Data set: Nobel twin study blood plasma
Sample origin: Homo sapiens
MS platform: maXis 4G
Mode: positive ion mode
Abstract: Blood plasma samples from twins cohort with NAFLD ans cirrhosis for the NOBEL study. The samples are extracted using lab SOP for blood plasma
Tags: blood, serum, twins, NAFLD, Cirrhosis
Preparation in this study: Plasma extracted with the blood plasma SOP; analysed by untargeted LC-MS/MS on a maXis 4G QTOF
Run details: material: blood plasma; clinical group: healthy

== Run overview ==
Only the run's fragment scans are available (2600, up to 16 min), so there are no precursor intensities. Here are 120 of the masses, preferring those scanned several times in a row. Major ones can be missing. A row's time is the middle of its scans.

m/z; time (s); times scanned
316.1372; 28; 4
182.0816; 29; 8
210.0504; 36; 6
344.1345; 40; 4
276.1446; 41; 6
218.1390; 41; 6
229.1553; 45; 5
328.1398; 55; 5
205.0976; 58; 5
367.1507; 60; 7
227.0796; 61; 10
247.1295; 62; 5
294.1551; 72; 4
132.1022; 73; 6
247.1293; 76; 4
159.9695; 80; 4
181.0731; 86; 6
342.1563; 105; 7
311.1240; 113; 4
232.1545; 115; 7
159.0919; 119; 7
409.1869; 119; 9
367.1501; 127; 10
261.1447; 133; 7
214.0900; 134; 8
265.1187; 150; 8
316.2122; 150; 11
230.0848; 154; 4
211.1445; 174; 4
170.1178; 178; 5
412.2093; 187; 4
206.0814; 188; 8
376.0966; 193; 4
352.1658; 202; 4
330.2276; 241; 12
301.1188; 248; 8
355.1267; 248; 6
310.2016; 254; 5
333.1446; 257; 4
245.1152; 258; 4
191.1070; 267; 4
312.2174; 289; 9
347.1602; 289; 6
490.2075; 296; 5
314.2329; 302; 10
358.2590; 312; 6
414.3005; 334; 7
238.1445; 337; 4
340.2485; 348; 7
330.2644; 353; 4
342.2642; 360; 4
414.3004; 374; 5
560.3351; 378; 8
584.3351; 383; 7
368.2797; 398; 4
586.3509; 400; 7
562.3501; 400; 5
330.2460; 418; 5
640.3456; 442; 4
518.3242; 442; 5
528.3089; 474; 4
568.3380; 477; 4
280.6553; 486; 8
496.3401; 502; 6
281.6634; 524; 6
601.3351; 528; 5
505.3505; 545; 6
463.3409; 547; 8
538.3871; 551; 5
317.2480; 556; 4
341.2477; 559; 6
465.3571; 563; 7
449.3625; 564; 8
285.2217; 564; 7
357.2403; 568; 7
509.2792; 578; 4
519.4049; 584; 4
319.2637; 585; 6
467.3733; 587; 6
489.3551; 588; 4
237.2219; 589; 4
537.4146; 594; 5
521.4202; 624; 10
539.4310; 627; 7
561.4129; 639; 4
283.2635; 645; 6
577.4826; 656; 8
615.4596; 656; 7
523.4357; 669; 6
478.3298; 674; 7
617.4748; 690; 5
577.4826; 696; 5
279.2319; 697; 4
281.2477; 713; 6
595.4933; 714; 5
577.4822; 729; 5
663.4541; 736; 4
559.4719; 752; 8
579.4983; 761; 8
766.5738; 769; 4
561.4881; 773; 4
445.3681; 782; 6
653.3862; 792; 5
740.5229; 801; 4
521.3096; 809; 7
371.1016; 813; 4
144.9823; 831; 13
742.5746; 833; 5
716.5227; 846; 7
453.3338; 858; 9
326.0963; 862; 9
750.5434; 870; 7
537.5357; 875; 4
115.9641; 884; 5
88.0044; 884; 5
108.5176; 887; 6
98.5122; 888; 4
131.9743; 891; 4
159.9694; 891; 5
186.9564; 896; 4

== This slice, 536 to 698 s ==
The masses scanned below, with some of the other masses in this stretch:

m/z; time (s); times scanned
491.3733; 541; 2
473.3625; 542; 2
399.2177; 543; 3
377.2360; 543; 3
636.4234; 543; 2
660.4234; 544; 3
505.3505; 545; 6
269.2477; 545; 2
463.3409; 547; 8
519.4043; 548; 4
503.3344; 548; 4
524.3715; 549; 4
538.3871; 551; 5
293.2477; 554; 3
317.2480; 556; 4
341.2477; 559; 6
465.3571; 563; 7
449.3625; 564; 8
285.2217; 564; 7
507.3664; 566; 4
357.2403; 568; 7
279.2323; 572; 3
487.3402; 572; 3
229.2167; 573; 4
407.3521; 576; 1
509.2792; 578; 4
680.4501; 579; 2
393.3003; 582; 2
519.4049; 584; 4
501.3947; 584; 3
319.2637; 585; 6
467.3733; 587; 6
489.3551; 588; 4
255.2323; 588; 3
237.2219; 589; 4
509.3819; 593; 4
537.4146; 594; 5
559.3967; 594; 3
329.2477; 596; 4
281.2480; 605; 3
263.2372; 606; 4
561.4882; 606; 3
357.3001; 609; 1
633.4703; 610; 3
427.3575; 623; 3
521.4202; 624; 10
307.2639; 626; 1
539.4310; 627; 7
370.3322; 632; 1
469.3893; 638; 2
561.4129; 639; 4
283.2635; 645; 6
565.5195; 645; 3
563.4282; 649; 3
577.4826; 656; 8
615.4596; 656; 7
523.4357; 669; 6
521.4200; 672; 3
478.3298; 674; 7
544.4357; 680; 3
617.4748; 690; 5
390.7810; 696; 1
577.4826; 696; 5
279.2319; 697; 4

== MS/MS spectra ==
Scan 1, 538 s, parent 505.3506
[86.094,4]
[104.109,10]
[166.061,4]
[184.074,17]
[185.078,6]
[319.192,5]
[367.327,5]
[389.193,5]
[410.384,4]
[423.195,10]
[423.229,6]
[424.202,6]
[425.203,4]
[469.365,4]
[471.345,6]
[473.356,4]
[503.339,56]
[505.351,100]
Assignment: No annotation.

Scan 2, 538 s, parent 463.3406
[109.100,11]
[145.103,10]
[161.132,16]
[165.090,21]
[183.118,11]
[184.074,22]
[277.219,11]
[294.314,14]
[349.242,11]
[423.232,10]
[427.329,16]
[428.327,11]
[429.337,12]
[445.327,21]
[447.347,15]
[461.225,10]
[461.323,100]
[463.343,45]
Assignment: Ion formula probably C28H47O5+. A better scan would help confirm this.

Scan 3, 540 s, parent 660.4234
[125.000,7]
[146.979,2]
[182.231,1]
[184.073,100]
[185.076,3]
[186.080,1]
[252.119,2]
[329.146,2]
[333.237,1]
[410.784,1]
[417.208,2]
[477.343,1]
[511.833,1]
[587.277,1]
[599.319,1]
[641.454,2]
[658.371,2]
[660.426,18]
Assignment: Ion formula probably C34H63NO9P+. A better scan would help confirm this.
Peak assignments:
  125.000 C2H6O4P+
  184.073 C5H15NO4P+
  660.426 C34H63NO9P+ (precursor)

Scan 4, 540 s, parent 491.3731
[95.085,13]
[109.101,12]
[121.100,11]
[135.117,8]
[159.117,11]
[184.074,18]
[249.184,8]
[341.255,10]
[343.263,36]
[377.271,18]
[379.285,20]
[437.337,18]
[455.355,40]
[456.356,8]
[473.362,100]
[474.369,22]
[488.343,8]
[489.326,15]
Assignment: Ion formula C30H51O5+; adduct and structure open.
Peak assignments:
  95.085 C7H11+
  109.101 C8H13+
  135.117 C10H15+
  159.117 C12H15+
  249.184 C16H25O2+
  343.263 C23H35O2+
  379.285 C23H39O4+
  473.362 C30H49O4+
  474.369 C30H50O4+•

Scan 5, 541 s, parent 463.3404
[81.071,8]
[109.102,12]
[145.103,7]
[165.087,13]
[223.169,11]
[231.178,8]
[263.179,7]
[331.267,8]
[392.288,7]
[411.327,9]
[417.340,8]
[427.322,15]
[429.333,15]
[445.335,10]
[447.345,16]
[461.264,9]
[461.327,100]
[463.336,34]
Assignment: Ion formula C28H47O5+; adduct and structure open. A better scan would help confirm this.

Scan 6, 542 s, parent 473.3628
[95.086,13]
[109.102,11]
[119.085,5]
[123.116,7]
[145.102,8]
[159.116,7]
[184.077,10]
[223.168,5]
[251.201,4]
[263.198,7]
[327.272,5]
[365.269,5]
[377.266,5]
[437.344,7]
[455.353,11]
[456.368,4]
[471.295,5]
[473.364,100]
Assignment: Precursor loses H2O to 455.353. Fragments with one fitting formula: 145.102 C11H13+, 95.086 C7H11+.

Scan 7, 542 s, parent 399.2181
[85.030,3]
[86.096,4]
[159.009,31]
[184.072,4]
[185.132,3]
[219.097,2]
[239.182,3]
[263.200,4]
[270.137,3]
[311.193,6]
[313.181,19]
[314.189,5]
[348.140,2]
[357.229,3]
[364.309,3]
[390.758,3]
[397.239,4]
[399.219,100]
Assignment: Fragments with one fitting formula: 86.096 C5H12N+.

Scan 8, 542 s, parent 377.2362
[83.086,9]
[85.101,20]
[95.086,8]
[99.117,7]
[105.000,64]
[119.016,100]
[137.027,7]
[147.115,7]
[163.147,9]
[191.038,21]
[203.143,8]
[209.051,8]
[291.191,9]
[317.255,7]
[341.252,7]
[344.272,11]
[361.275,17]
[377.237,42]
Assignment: Ion formula probably C19H37O5S+.
Peak assignments:
  83.086 C6H11+
  85.101 C6H13+
  95.086 C7H11+
  99.117 C7H15+
  105.000 C3H5O2S+
  119.016 C4H7O2S+
  137.027 C4H9O3S+
  163.147 C12H19+
  191.038 C7H11O4S+
  203.143 C14H19O+
  377.237 C19H37O5S+ (precursor)

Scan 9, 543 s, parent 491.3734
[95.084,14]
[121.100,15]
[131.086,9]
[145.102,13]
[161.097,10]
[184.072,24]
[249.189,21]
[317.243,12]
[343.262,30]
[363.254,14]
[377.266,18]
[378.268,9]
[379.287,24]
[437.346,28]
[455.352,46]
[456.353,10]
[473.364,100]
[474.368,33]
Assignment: Ion formula C30H51O5+; adduct and structure open. A better scan would help confirm this.
Peak assignments:
  121.100 C9H13+
  131.086 C10H11+
  145.102 C11H13+
  161.097 C11H13O+
  343.262 C23H35O2+
  363.254 C22H35O4+
  455.352 C30H47O3+
  473.364 C30H49O4+

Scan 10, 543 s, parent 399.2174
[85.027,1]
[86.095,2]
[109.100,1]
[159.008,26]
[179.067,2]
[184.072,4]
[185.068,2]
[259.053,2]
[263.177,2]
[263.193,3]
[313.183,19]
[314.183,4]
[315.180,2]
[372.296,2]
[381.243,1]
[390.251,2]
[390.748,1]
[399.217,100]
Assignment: Ion formula probably C24H31O5+.

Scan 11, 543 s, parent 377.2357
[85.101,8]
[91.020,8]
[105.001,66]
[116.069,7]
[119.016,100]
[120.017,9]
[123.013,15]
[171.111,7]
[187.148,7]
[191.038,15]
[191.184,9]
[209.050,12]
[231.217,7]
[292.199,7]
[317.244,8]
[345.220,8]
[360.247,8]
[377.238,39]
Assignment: Ion formula probably C19H37O5S+.
Peak assignments:
  85.101 C6H13+
  91.020 C3H7OS+
  105.001 C3H5O2S+
  119.016 C4H7O2S+
  187.148 C14H19+
  191.038 C7H11O4S+
  377.238 C19H37O5S+ (precursor)

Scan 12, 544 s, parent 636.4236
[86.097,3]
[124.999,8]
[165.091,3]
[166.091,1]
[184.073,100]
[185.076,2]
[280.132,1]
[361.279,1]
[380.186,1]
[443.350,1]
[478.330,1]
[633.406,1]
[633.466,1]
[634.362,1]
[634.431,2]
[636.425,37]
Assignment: Likely formula C32H62NO9P ([M+H]+, ion C32H63NO9P+).
Peak assignments:
  124.999 C2H6O4P+
  184.073 C5H15NO4P+
  636.425 C32H63NO9P+ (precursor)

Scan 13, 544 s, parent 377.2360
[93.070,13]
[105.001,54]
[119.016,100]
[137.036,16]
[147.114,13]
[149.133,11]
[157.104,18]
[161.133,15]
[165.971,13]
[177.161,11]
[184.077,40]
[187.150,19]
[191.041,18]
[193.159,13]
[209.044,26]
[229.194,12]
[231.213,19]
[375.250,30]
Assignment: Fragments with one fitting formula: 161.133 C12H17+, 149.133 C11H17+, 93.070 C7H9+.

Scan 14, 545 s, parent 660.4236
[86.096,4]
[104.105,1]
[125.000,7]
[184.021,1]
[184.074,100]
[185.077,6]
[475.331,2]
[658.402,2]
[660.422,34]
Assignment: Ion formula probably C34H63NO9P+. A better scan would help confirm this.
Peak assignments:
  86.096 C5H12N+
  125.000 C2H6O4P+
  184.074 C5H15NO4P+
  660.422 C34H63NO9P+ (precursor)

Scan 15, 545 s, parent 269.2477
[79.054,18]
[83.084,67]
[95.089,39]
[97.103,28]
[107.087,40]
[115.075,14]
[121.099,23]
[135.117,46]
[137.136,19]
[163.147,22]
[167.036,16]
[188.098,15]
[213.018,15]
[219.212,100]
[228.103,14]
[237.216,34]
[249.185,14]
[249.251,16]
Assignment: Likely formula C17H32O2 ([M+H]+, ion C17H33O2+). Some main peaks are unassigned, so the spectrum may be mixed.

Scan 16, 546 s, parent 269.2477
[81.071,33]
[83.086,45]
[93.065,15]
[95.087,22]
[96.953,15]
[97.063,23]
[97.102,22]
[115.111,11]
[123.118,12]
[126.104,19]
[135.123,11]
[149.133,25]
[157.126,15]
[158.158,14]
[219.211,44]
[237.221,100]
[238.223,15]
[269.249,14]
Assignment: Ion formula C17H33O2+; adduct and structure open.
Peak assignments:
  81.071 C6H9+
  83.086 C6H11+
  97.102 C7H13+
  123.118 C9H15+
  219.211 C16H27+
  237.221 C16H29O+
  269.249 C17H33O2+ (precursor)

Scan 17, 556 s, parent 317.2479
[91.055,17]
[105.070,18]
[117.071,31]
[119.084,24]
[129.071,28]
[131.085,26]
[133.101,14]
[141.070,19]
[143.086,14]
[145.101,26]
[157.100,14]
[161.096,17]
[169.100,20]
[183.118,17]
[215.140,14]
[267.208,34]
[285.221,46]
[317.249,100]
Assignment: Ion formula C21H33O2+; adduct and structure open. Class: Fatty Acyls.
Peak assignments:
  91.055 C7H7+
  105.070 C8H9+
  117.071 C9H9+
  129.071 C10H9+
  131.085 C10H11+
  133.101 C10H13+
  141.070 C11H9+
  143.086 C11H11+
  145.101 C11H13+
  161.096 C11H13O+
  285.221 C20H29O+
  317.249 C21H33O2+ (precursor)

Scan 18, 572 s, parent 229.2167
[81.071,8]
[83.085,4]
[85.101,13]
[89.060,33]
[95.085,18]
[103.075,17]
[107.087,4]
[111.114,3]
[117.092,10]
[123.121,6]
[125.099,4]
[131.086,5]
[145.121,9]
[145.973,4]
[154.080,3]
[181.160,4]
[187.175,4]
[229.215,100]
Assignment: Ion formula C14H29O2+; adduct and structure open. Class: Fatty Acyls.
Chance of each structure for C14H28O2 [M+H]+:
  Ethyl dodecanoate, CCCCCCCCCCCC(=O)OCC 0.23
  Methyl tridecanoate, CCCCCCCCCCCCC(=O)OC 0.07
  not listed 0.70
Peak assignments:
  81.071 C6H9+
  83.085 C6H11+
  85.101 C6H13+
  95.085 C7H11+
  103.075 C5H11O2+
  229.215 C14H29O2+ (precursor)

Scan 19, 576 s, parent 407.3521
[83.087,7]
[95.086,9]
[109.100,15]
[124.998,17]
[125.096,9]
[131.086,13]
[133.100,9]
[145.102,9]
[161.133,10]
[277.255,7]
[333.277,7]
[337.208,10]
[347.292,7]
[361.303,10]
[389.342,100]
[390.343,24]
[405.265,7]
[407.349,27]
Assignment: Ion formula C26H47O3+; adduct and structure open.
Peak assignments:
  95.086 C7H11+
  109.100 C8H13+
  125.096 C8H13O+
  131.086 C10H11+
  145.102 C11H13+
  161.133 C12H17+
  389.342 C26H45O2+
  407.349 C26H47O3+ (precursor)

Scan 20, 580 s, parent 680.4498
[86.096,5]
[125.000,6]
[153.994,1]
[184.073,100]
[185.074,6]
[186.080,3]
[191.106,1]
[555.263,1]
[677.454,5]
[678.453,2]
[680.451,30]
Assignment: Ion formula C34H67NO10P+; adduct and structure open. Class: Glycerophospholipids.
Peak assignments:
  86.096 C5H12N+
  125.000 C2H6O4P+
  184.073 C5H15NO4P+
  680.451 C34H67NO10P+ (precursor)

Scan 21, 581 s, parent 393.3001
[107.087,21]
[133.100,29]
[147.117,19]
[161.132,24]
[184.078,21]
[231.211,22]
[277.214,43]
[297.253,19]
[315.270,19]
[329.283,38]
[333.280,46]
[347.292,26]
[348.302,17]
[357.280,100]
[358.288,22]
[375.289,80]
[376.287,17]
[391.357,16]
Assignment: Ion formula C24H41O4+; adduct and structure open.
Peak assignments:
  147.117 C11H15+
  161.132 C12H17+
  231.211 C17H27+
  329.283 C23H37O+
  333.280 C22H37O2+
  348.302 C23H40O2+•
  357.280 C24H37O2+
  358.288 C24H38O2+•
  375.289 C24H39O3+

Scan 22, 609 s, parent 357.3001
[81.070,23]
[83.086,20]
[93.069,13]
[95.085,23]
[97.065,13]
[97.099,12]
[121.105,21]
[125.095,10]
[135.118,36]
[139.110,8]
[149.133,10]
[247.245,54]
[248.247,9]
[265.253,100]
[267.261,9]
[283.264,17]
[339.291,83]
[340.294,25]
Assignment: Likely formula C21H40O4 ([M+H]+, ion C21H41O4+). Class: Glycerolipids.
Peak assignments:
  81.070 C6H9+
  83.086 C6H11+
  93.069 C7H9+
  97.065 C6H9O+
  135.118 C10H15+
  149.133 C11H17+
  265.253 C18H33O+
  283.264 C18H35O2+
  339.291 C21H39O3+

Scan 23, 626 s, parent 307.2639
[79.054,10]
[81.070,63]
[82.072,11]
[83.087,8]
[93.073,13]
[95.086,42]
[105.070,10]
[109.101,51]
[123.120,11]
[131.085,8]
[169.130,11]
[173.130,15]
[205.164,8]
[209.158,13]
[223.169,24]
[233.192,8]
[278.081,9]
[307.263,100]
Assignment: Ion formula C20H35O2+; adduct and structure open.
Peak assignments:
  79.054 C6H7+
  81.070 C6H9+
  95.086 C7H11+
  105.070 C8H9+
  109.101 C8H13+
  131.085 C10H11+
  223.169 C14H23O2+
  307.263 C20H35O2+ (precursor)

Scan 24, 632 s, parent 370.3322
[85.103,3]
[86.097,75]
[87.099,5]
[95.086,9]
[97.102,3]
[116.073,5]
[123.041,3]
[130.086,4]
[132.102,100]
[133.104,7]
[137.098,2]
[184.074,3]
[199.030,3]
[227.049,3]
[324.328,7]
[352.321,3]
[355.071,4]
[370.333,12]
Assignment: Likely formula C22H43NO3 ([M+H]+, ion C22H44NO3+). Class: Carboxylic acids and derivatives.
Chance of each structure for C22H43NO3 [M+H]+:
  Leu-C16:0, CCCCCCCCCCCCCCCC(=O)NC(CC(C)C)C(=O)O 0.39
  N-Palmitoyl isoleucine, CCCCCCCCCCCCCCCC(=O)NC(C(=O)O)C(C)CC 0.15
  not listed 0.46
Peak assignments:
  86.097 C5H12N+
  95.086 C7H11+
  132.102 C6H14NO2+
  324.328 C21H42NO+
  370.333 C22H44NO3+ (precursor)

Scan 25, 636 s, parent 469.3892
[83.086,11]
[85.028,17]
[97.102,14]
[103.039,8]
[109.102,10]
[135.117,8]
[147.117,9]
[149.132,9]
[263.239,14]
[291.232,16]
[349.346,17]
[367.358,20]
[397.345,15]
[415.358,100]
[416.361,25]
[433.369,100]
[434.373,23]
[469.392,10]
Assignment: Ion formula probably C28H53O5+.
Peak assignments:
  83.086 C6H11+
  85.028 C4H5O2+
  97.102 C7H13+
  103.039 C4H7O3+
  109.102 C8H13+
  135.117 C10H15+
  147.117 C11H15+
  149.132 C11H17+
  349.346 C24H45O+
  367.358 C24H47O2+
  415.358 C28H47O2+
  433.369 C28H49O3+
  469.392 C28H53O5+ (precursor)

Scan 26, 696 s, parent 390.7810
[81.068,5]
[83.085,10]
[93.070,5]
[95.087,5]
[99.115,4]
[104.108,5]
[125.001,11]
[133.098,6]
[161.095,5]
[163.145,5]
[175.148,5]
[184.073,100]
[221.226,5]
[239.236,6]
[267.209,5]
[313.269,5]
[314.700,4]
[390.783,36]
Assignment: Fragments with one fitting formula: 133.098 C5H13N2O2+, 93.070 C7H9+, 83.085 C6H11+.

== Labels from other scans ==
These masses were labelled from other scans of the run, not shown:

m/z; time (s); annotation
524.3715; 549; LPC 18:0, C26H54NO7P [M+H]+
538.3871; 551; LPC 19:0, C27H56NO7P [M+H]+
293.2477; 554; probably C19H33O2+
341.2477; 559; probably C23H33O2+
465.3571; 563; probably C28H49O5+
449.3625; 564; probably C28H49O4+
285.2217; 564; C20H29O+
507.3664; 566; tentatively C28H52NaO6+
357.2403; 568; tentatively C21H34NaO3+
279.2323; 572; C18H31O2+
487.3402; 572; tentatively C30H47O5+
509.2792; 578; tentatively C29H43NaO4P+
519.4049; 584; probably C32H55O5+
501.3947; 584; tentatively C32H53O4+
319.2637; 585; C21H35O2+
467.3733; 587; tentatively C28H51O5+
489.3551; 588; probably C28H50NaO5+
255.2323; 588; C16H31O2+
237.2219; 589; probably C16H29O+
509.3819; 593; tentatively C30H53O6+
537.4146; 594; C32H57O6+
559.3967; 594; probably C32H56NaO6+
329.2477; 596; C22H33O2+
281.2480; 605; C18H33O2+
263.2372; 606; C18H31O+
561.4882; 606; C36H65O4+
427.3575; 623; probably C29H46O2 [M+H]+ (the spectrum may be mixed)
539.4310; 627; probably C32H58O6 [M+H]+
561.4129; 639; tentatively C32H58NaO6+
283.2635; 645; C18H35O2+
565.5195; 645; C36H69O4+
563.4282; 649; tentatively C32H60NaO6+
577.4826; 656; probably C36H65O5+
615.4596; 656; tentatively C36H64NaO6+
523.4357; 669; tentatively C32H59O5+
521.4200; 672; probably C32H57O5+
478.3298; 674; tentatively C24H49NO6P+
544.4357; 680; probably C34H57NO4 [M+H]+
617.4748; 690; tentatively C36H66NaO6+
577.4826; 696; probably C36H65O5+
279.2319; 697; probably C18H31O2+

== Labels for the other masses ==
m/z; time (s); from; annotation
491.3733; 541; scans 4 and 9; C30H51O5+
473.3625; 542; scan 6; unlabelled
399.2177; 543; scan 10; tentatively C24H31O5+
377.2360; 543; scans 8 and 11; tentatively C19H37O5S+
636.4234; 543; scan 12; probably C32H62NO9P [M+H]+
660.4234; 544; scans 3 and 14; tentatively C34H63NO9P+
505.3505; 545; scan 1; unlabelled
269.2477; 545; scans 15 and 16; probably C17H32O2 [M+H]+ (the spectrum may be mixed)
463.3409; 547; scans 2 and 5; tentatively C28H47O5+
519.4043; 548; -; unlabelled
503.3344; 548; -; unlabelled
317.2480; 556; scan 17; C21H33O2+
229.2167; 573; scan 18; C14H29O2+
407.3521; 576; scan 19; C26H47O3+
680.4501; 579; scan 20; C34H67NO10P+
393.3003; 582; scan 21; C24H41O4+
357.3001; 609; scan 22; probably C21H40O4 [M+H]+
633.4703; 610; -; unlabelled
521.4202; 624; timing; probably [M+H-H2O]+ of the molecule that gives 539.4310 (C32H58O6)
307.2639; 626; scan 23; C20H35O2+
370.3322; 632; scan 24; probably C22H43NO3 [M+H]+
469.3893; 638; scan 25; tentatively C28H53O5+
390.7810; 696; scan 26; unlabelled

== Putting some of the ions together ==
- At 627 s, 2 masses probably come from one molecule, C32H58O6: 539.4310 [M+H]+ and 521.4202 [M+H-H2O]+.